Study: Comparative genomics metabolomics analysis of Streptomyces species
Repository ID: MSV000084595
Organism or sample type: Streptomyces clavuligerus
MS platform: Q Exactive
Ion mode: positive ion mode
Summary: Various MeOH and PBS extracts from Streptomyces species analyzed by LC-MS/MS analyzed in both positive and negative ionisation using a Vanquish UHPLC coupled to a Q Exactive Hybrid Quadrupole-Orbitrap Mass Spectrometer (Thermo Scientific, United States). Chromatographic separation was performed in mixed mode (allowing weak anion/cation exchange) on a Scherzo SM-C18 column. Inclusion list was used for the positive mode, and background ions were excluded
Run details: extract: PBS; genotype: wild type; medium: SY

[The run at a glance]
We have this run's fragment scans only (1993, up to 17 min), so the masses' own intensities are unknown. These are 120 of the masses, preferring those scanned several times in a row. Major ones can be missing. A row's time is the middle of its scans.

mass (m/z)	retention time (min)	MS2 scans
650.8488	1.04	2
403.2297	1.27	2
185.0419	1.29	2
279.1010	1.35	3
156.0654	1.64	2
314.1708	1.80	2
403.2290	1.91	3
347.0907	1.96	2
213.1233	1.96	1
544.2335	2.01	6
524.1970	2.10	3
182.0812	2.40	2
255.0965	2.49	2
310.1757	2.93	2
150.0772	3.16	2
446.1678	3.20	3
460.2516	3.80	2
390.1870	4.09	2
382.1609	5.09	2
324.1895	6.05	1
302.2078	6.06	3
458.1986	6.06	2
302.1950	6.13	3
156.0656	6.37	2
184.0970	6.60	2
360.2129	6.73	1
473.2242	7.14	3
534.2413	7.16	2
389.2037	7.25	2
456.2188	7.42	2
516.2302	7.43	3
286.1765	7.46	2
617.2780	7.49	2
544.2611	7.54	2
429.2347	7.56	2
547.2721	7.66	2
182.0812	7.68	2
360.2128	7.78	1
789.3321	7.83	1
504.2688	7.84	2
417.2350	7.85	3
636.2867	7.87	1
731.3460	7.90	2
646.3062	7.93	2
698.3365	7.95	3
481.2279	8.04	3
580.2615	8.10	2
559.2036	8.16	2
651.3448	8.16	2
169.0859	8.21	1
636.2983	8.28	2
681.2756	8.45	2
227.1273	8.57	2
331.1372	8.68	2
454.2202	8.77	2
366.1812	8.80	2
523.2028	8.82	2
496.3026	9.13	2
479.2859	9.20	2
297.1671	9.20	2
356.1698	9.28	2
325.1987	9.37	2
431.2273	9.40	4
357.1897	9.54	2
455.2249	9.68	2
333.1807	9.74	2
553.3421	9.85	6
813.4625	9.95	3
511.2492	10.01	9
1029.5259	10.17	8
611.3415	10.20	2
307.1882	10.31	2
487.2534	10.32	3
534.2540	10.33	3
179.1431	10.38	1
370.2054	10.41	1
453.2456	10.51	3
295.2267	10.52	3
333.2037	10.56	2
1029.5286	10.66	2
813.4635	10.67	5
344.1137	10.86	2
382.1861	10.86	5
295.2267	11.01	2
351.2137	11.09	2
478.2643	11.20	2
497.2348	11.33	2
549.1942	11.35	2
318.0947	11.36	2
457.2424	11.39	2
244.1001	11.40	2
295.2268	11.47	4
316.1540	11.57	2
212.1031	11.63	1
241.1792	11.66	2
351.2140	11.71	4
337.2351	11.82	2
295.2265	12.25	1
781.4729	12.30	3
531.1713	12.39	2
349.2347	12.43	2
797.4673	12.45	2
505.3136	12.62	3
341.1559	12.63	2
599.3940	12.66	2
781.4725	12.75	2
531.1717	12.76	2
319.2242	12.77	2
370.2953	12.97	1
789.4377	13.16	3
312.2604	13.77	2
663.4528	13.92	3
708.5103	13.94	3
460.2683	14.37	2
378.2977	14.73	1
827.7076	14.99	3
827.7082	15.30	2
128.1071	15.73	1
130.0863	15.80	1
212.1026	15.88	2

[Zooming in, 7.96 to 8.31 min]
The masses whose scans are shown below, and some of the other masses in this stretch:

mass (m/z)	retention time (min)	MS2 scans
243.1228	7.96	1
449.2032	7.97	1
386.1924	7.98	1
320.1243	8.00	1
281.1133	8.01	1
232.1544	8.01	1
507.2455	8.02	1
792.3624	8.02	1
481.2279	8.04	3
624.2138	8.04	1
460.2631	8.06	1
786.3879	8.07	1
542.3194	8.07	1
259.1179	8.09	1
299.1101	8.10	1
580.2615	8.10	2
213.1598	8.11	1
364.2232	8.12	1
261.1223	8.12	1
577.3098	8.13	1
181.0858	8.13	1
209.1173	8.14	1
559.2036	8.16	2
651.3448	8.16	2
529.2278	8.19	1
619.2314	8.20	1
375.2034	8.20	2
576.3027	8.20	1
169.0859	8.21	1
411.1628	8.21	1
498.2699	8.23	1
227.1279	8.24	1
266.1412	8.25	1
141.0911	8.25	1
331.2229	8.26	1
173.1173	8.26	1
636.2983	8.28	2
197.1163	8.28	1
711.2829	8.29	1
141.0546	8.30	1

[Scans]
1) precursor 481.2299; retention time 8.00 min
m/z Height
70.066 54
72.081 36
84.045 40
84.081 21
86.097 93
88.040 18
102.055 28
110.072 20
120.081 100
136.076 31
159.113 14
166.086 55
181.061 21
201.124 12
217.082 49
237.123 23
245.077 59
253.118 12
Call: Ion C22H33N4O8+, likely [M+H]+ of C22H32N4O8; structure open. A better scan would help confirm this.
Annotated peaks: 70.066 C4H8N+; 72.081 C4H10N+; 84.045 C4H6NO+; 84.081 C5H10N+; 86.097 C5H12N+; 88.040 C3H6NO2+; 102.055 C4H8NO2+; 110.072 C5H8N3+; 120.081 C8H10N+; 136.076 C8H10NO+; 159.113 C7H15N2O2+; 166.086 C9H12NO2+; 181.061 C8H9N2O3+; 201.124 C9H17N2O3+; 217.082 C8H13N2O5+; 237.123 C12H17N2O3+; 245.077 C9H13N2O6+; 253.118 C12H17N2O4+

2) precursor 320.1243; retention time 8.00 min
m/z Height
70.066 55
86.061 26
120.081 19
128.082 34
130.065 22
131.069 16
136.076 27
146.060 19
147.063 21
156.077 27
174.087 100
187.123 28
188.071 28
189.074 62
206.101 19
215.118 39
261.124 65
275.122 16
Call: Best ion formula, uncertain: C15H18N3O5+.
Structure candidates for C15H17N3O5 [M+H]+, most likely first: aspartyltryptophan, NC(CC(=O)O)C(=O)NC(Cc1c[nH]c2ccccc12)C(=O)O: 21%; Tryptophyl-Aspartate, NC(Cc1c[nH]c2ccccc12)C(=O)NC(CC(=O)O)C(=O)O: 9%; none of these: 70%
Annotated peaks: 70.066 C4H8N+; 86.061 C4H8NO+; 120.081 C8H10N+; 128.082 C5H10N3O+; 130.065 C9H8N+; 136.076 C8H10NO+; 146.060 C9H8NO+; 156.077 C6H10N3O2+; 174.087 C6H12N3O3+; 187.123 C12H15N2+; 188.071 C11H10NO2+; 215.118 C13H15N2O+; 261.124 C14H17N2O3+

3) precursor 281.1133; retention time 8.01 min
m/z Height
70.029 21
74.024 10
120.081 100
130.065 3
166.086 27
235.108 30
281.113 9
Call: Tentatively beta-aspartyl-phenylalanine, NC(CC(=O)NC(Cc1ccccc1)C(=O)O)C(=O)O (C13H16N2O5, [M+H]+).
Structure candidates for C13H16N2O5 [M+H]+, most likely first: beta-aspartyl-phenylalanine, NC(CC(=O)NC(Cc1ccccc1)C(=O)O)C(=O)O: 62%; Asp-Phe, NC(CC(=O)O)C(=O)NC(Cc1ccccc1)C(=O)O: 5%; none of these: 33%
Annotated peaks: 70.029 C3H4NO+; 74.024 C2H4NO2+; 120.081 C8H10N+; 166.086 C9H12NO2+; 235.108 C12H15N2O3+; 281.113 C13H17N2O5+ (precursor)

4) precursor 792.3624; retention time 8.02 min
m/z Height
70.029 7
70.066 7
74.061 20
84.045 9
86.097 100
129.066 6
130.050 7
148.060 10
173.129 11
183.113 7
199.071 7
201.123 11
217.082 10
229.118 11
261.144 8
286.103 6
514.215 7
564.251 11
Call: By mass alone: 173.129 C8H17N2O2+, 148.060 C5H10NO4+, 130.050 C5H8NO3+, 129.066 C5H9N2O2+, 86.097 C5H12N+, 84.045 C4H6NO+. Commonly read as 86.097 (leucine or isoleucine immonium), though other structures fit. No formula scored well. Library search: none.

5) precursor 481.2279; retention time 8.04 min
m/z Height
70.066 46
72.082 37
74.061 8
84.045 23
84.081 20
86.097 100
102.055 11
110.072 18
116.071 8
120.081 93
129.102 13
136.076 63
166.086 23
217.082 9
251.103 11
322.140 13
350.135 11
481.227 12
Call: Ion C22H33N4O8+, likely [M+H]+ of C22H32N4O8; structure open. A better scan would help confirm this.
Annotated peaks: 70.066 C4H8N+; 72.082 C4H10N+; 74.061 C3H8NO+; 84.045 C4H6NO+; 84.081 C5H10N+; 86.097 C5H12N+; 102.055 C4H8NO2+; 110.072 C5H8N3+; 116.071 C5H10NO2+; 120.081 C8H10N+; 129.102 C6H13N2O+; 136.076 C8H10NO+; 166.086 C9H12NO2+; 217.082 C8H13N2O5+; 251.103 C12H15N2O4+; 322.140 C15H20N3O5+; 350.135 C16H20N3O6+; 481.227 C22H33N4O8+ (precursor)

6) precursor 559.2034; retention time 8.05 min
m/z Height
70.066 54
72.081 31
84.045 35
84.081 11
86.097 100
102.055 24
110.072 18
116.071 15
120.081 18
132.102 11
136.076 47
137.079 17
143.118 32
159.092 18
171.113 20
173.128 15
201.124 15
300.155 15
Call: By mass alone: 173.128 C8H17N2O2+, 171.113 C8H15N2O2+, 159.092 C10H11N2+, 143.118 C7H15N2O+, 136.076 C8H10NO+, 132.102 C6H14NO2+, 120.081 C8H10N+, 116.071 C5H10NO2+, 110.072 C5H8N3+, 102.055 C4H8NO2+, 86.097 C5H12N+, 84.081 C5H10N+, 84.045 C4H6NO+, 72.081 C4H10N+. Commonly read as 159.092 (tryptophan immonium), 136.076 (tyrosine immonium), 120.081 (phenylalanine immonium), though other structures fit. No formula scored well. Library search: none.

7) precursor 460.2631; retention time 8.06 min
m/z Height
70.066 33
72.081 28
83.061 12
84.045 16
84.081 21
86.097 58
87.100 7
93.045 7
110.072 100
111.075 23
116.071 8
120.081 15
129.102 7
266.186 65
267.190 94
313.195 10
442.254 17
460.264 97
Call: Best ion formula, uncertain: C25H38N3O3S+.
Annotated peaks: 70.066 C4H8N+; 72.081 C4H10N+; 83.061 C4H7N2+; 84.045 C4H6NO+; 84.081 C5H10N+; 86.097 C5H12N+; 93.045 C5H5N2+; 110.072 C5H8N3+; 116.071 C5H10NO2+; 120.081 C8H10N+; 129.102 C6H13N2O+; 266.186 C14H24N3O2+; 267.190 C15H27N2S+; 313.195 C16H29N2O2S+; 442.254 C25H36N3O2S+; 460.264 C25H38N3O3S+ (precursor)

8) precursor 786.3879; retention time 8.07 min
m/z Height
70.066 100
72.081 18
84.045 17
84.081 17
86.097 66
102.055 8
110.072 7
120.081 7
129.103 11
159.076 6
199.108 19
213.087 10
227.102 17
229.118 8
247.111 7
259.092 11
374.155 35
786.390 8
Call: By mass alone: 159.076 C6H11N2O3+, 129.103 C6H13N2O+, 120.081 C8H10N+, 110.072 C5H8N3+, 102.055 C4H8NO2+, 86.097 C5H12N+, 84.081 C5H10N+, 84.045 C4H6NO+. Commonly read as 86.097 (leucine or isoleucine immonium), 84.081 (lysine or pipecolate immonium), 84.045 (glutamate or glutamine fragment), though other structures fit. No formula scored well. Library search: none.

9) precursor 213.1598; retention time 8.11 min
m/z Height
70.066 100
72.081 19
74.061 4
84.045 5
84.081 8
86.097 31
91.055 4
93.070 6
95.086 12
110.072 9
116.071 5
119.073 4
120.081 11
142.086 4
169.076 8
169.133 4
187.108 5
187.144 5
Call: Ion formula C11H21N2O2+; adduct and structure open.
Annotated peaks: 70.066 C4H8N+; 72.081 C4H10N+; 84.045 C4H6NO+; 84.081 C5H10N+; 86.097 C5H12N+; 93.070 C7H9+; 95.086 C7H11+; 116.071 C5H10NO2+; 120.081 C8H10N+; 142.086 C7H12NO2+; 187.144 C9H19N2O2+

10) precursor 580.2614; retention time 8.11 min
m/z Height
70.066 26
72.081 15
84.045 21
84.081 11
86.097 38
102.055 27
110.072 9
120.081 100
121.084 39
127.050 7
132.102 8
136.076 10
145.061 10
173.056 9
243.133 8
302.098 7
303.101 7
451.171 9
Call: Ion C26H38N5O10+, likely [M+H]+ of C26H37N5O10; structure open.
Annotated peaks: 70.066 C4H8N+; 72.081 C4H10N+; 84.045 C4H6NO+; 84.081 C5H10N+; 86.097 C5H12N+; 102.055 C4H8NO2+; 110.072 C5H8N3+; 120.081 C8H10N+; 127.050 C5H7N2O2+; 132.102 C6H14NO2+; 136.076 C8H10NO+; 145.061 C5H9N2O3+; 173.056 C6H9N2O4+; 302.098 C23H12N+

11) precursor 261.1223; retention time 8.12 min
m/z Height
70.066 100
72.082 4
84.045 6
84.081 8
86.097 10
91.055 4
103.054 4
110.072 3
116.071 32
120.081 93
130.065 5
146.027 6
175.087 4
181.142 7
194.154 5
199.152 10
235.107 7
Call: [M+H]+ of C14H16N2O3; a weak lead is cyclo(tyrosyl-prolyl), O=C1NC(Cc2ccc(O)cc2)C(=O)N2CCCC12 or something close to it.
Annotated peaks: 70.066 C4H8N+; 84.045 C4H6NO+; 84.081 C5H10N+; 86.097 C5H12N+; 91.055 C7H7+; 116.071 C5H10NO2+; 120.081 C8H10N+; 130.065 C9H8N+; 175.087 C10H11N2O+; 235.107 C12H15N2O3+

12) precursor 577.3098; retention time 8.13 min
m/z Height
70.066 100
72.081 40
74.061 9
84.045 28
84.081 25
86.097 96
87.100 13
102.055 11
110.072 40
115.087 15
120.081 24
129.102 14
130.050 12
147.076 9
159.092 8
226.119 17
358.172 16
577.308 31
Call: By mass alone: 159.092 C10H11N2+, 147.076 C5H11N2O3+, 130.050 C5H8NO3+, 129.102 C6H13N2O+, 120.081 C8H10N+, 115.087 C5H11N2O+, 110.072 C5H8N3+, 102.055 C4H8NO2+, 86.097 C5H12N+, 84.081 C5H10N+, 84.045 C4H6NO+. Commonly read as 120.081 (phenylalanine immonium), 110.072 (histidine immonium), 86.097 (leucine or isoleucine immonium), though other structures fit. No formula scored well. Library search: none.

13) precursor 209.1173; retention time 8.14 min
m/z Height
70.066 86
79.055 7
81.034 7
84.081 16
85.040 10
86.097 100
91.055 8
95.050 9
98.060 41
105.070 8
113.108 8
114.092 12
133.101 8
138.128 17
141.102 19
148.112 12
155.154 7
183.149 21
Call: By mass alone: 148.112 C10H14N+, 141.102 C7H13N2O+, 133.101 C10H13+, 114.092 C6H12NO+, 113.108 C6H13N2+, 105.070 C8H9+, 95.050 C6H7O+, 91.055 C7H7+, 86.097 C5H12N+, 84.081 C5H10N+, 81.034 C5H5O+, 79.055 C6H7+. Commonly read as 86.097 (leucine or isoleucine immonium), 84.081 (lysine or pipecolate immonium), though other structures fit. No formula scored well. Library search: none.

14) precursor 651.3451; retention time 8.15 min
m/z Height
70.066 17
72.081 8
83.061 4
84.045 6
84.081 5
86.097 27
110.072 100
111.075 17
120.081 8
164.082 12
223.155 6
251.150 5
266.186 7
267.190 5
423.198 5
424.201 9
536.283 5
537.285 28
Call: Best ion formula, uncertain: C29H47N8O9+. The call may need more than this one scan.
Annotated peaks: 70.066 C4H8N+; 72.081 C4H10N+; 83.061 C4H7N2+; 84.045 C4H6NO+; 84.081 C5H10N+; 86.097 C5H12N+; 110.072 C5H8N3+; 120.081 C8H10N+; 164.082 C8H10N3O+; 266.186 C14H24N3O2+; 423.198 C18H27N6O6+; 536.283 C24H38N7O7+

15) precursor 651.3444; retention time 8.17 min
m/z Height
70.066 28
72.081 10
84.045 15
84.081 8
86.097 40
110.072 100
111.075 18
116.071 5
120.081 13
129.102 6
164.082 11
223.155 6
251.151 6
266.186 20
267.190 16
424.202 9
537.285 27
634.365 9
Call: By mass alone: 164.082 C8H10N3O+, 129.102 C6H13N2O+, 120.081 C8H10N+, 116.071 C5H10NO2+, 110.072 C5H8N3+, 86.097 C5H12N+, 84.081 C5H10N+, 84.045 C4H6NO+, 72.081 C4H10N+. Commonly read as 110.072 (histidine immonium), 86.097 (leucine or isoleucine immonium), though other structures fit. No formula scored well. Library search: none.

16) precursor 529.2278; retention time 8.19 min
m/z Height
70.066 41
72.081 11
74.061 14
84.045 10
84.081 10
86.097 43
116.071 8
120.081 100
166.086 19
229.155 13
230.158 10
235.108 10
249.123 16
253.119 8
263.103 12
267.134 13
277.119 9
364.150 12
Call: Ion C26H33N4O8+, likely [M+H]+ of C26H32N4O8; structure open.
Structure candidates for C26H32N4O8 [M+H]+, most likely first: NC(Cc1ccccc1)C(=O)NC(CCC(=O)O)C(=O)NC(CO)C(=O)NC(Cc1ccccc1)C(=O)O (in silico): 10%; NC(Cc1ccccc1)C(=O)NC(CCC(=O)O)C(=O)NC(Cc1ccccc1)C(=O)NC(CO)C(=O)O (in silico): 3%; none of these: 87%
Annotated peaks: 70.066 C4H8N+; 72.081 C4H10N+; 74.061 C3H8NO+; 84.045 C4H6NO+; 84.081 C5H10N+; 86.097 C5H12N+; 116.071 C5H10NO2+; 120.081 C8H10N+; 166.086 C9H12NO2+; 229.155 C11H21N2O3+; 235.108 C12H15N2O3+; 249.123 C13H17N2O3+; 253.119 C12H17N2O4+; 263.103 C13H15N2O4+; 267.134 C13H19N2O4+; 277.119 C14H17N2O4+; 364.150 C17H22N3O6+

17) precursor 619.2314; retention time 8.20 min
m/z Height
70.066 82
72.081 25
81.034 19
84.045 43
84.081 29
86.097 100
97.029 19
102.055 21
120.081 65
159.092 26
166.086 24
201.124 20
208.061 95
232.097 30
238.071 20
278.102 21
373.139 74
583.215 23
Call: By mass alone: 159.092 C10H11N2+, 120.081 C8H10N+, 102.055 C4H8NO2+, 97.029 C5H5O2+, 86.097 C5H12N+, 84.081 C5H10N+, 84.045 C4H6NO+, 81.034 C5H5O+. Commonly read as 159.092 (tryptophan immonium), 120.081 (phenylalanine immonium), 86.097 (leucine or isoleucine immonium), though other structures fit. No formula scored well. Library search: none.

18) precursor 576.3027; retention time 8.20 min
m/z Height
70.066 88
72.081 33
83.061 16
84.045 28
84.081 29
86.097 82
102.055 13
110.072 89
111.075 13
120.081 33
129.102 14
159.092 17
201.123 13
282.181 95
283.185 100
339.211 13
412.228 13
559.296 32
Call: By mass alone: 159.092 C10H11N2+, 129.102 C6H13N2O+, 120.081 C8H10N+, 110.072 C5H8N3+, 102.055 C4H8NO2+, 86.097 C5H12N+, 84.081 C5H10N+, 84.045 C4H6NO+, 83.061 C4H7N2+. Commonly read as 159.092 (tryptophan immonium), 120.081 (phenylalanine immonium), 110.072 (histidine immonium), though other structures fit. No formula scored well. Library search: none.

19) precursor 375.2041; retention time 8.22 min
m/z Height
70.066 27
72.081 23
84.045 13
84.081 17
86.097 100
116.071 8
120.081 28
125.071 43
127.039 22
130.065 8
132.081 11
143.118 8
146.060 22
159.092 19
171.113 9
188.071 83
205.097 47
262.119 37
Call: [M+H]+ of C19H26N4O4; a weak lead is CCC(C)C(N)C(=O)NCC(=O)NC(Cc1c[nH]c2ccccc12)C(=O)O or something close to it.
Structure candidates for C19H26N4O4 [M+H]+, most likely first: CCC(C)C(N)C(=O)NCC(=O)NC(Cc1c[nH]c2ccccc12)C(=O)O: 28%; none of these: 72%
Annotated peaks: 70.066 C4H8N+; 72.081 C4H10N+; 84.045 C4H6NO+; 84.081 C5H10N+; 86.097 C5H12N+; 116.071 C5H10NO2+; 120.081 C8H10N+; 125.071 C6H9N2O+; 127.039 C6H7O3+; 130.065 C9H8N+; 132.081 C9H10N+; 143.118 C7H15N2O+; 146.060 C9H8NO+; 159.092 C10H11N2+; 171.113 C8H15N2O2+; 188.071 C11H10NO2+; 205.097 C11H13N2O2+; 262.119 C13H16N3O3+

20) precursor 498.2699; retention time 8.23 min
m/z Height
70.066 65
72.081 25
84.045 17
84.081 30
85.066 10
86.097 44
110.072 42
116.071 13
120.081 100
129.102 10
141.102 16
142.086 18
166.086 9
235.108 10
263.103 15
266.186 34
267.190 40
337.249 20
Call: By mass alone: 142.086 C7H12NO2+, 141.102 C7H13N2O+, 129.102 C6H13N2O+, 120.081 C8H10N+, 116.071 C5H10NO2+, 110.072 C5H8N3+, 86.097 C5H12N+, 84.081 C5H10N+. Commonly read as 120.081 (phenylalanine immonium), 110.072 (histidine immonium), 86.097 (leucine or isoleucine immonium), though other structures fit. No formula scored well. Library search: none.

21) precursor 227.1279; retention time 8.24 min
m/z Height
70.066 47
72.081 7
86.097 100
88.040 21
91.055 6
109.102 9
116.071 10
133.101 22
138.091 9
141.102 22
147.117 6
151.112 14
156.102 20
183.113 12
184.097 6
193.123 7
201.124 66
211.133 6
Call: By mass alone: 156.102 C8H14NO2+, 151.112 C10H15O+, 147.117 C11H15+, 133.101 C10H13+, 109.102 C8H13+, 91.055 C7H7+, 86.097 C5H12N+. Commonly read as 86.097 (leucine or isoleucine immonium), though other structures fit. No formula scored well. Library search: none.

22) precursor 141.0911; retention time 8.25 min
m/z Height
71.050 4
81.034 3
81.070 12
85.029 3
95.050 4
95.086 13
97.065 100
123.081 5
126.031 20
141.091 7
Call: Ion formula C8H13O2+; adduct and structure open.
Annotated peaks: 71.050 C4H7O+; 81.070 C6H9+; 95.086 C7H11+; 97.065 C6H9O+; 123.081 C8H11O+; 141.091 C8H13O2+ (precursor)

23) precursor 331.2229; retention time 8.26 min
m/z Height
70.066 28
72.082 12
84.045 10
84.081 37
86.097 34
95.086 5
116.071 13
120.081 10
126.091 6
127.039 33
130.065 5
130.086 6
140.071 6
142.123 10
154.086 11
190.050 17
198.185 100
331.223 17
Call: By mass alone: 154.086 C8H12NO2+, 142.123 C8H16NO+, 140.071 C7H10NO2+, 130.086 C6H12NO2+, 130.065 C9H8N+, 127.039 C6H7O3+, 126.091 C7H12NO+, 120.081 C8H10N+, 116.071 C5H10NO2+, 95.086 C7H11+, 86.097 C5H12N+, 84.081 C5H10N+. Commonly read as 86.097 (leucine or isoleucine immonium), 84.081 (lysine or pipecolate immonium), though other structures fit. Ranked ion formulas (unconfirmed): C16H31N2O5+, score 0.29. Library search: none.

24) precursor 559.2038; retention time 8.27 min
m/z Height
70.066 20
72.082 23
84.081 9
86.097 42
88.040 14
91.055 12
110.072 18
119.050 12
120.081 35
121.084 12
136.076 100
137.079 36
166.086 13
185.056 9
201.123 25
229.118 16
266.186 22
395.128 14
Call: Best ion formula, uncertain: C26H31N4O10+.
Annotated peaks: 70.066 C4H8N+; 72.082 C4H10N+; 84.081 C5H10N+; 86.097 C5H12N+; 88.040 C3H6NO2+; 91.055 C7H7+; 110.072 C5H8N3+; 119.050 C8H7O+; 120.081 C8H10N+; 136.076 C8H10NO+; 166.086 C9H12NO2+; 185.056 C7H9N2O4+; 201.123 C9H17N2O3+; 229.118 C10H17N2O4+; 266.186 C14H24N3O2+; 395.128 C24H17N3O3+•

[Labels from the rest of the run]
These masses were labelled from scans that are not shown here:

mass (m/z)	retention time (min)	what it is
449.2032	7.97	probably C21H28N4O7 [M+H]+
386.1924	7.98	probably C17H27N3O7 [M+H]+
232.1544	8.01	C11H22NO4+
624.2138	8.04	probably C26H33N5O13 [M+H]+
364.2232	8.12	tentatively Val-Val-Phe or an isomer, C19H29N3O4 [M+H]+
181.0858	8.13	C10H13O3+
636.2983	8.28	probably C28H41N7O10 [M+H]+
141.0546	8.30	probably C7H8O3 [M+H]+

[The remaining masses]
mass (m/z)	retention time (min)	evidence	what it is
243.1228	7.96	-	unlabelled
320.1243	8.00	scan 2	tentatively C15H18N3O5+
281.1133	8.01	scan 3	tentatively beta-aspartyl-phenylalanine, C13H16N2O5 [M+H]+
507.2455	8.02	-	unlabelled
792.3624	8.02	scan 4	unlabelled
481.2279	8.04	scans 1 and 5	probably C22H32N4O8 [M+H]+
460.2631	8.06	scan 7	tentatively C25H38N3O3S+
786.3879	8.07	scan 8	unlabelled
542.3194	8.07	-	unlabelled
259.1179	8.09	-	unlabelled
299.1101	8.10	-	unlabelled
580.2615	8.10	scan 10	probably C26H37N5O10 [M+H]+
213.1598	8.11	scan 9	C11H21N2O2+
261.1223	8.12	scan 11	tentatively cyclo(tyrosyl-prolyl) or an isomer, C14H16N2O3 [M+H]+
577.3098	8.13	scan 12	unlabelled
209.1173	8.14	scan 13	unlabelled
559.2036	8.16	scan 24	tentatively C26H31N4O10+
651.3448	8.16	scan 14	tentatively C29H47N8O9+
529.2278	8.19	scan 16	probably C26H32N4O8 [M+H]+
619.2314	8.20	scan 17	unlabelled
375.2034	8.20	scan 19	tentatively CCC(C)C(N)C(=O)NCC(=O)NC(Cc1c[nH]c2ccccc12)C(=O)O or an isomer, C19H26N4O4 [M+H]+
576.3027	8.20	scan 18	unlabelled
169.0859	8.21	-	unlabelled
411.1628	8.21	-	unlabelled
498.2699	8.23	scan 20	unlabelled
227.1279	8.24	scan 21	unlabelled
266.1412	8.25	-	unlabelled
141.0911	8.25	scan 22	C8H13O2+
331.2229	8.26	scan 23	unlabelled
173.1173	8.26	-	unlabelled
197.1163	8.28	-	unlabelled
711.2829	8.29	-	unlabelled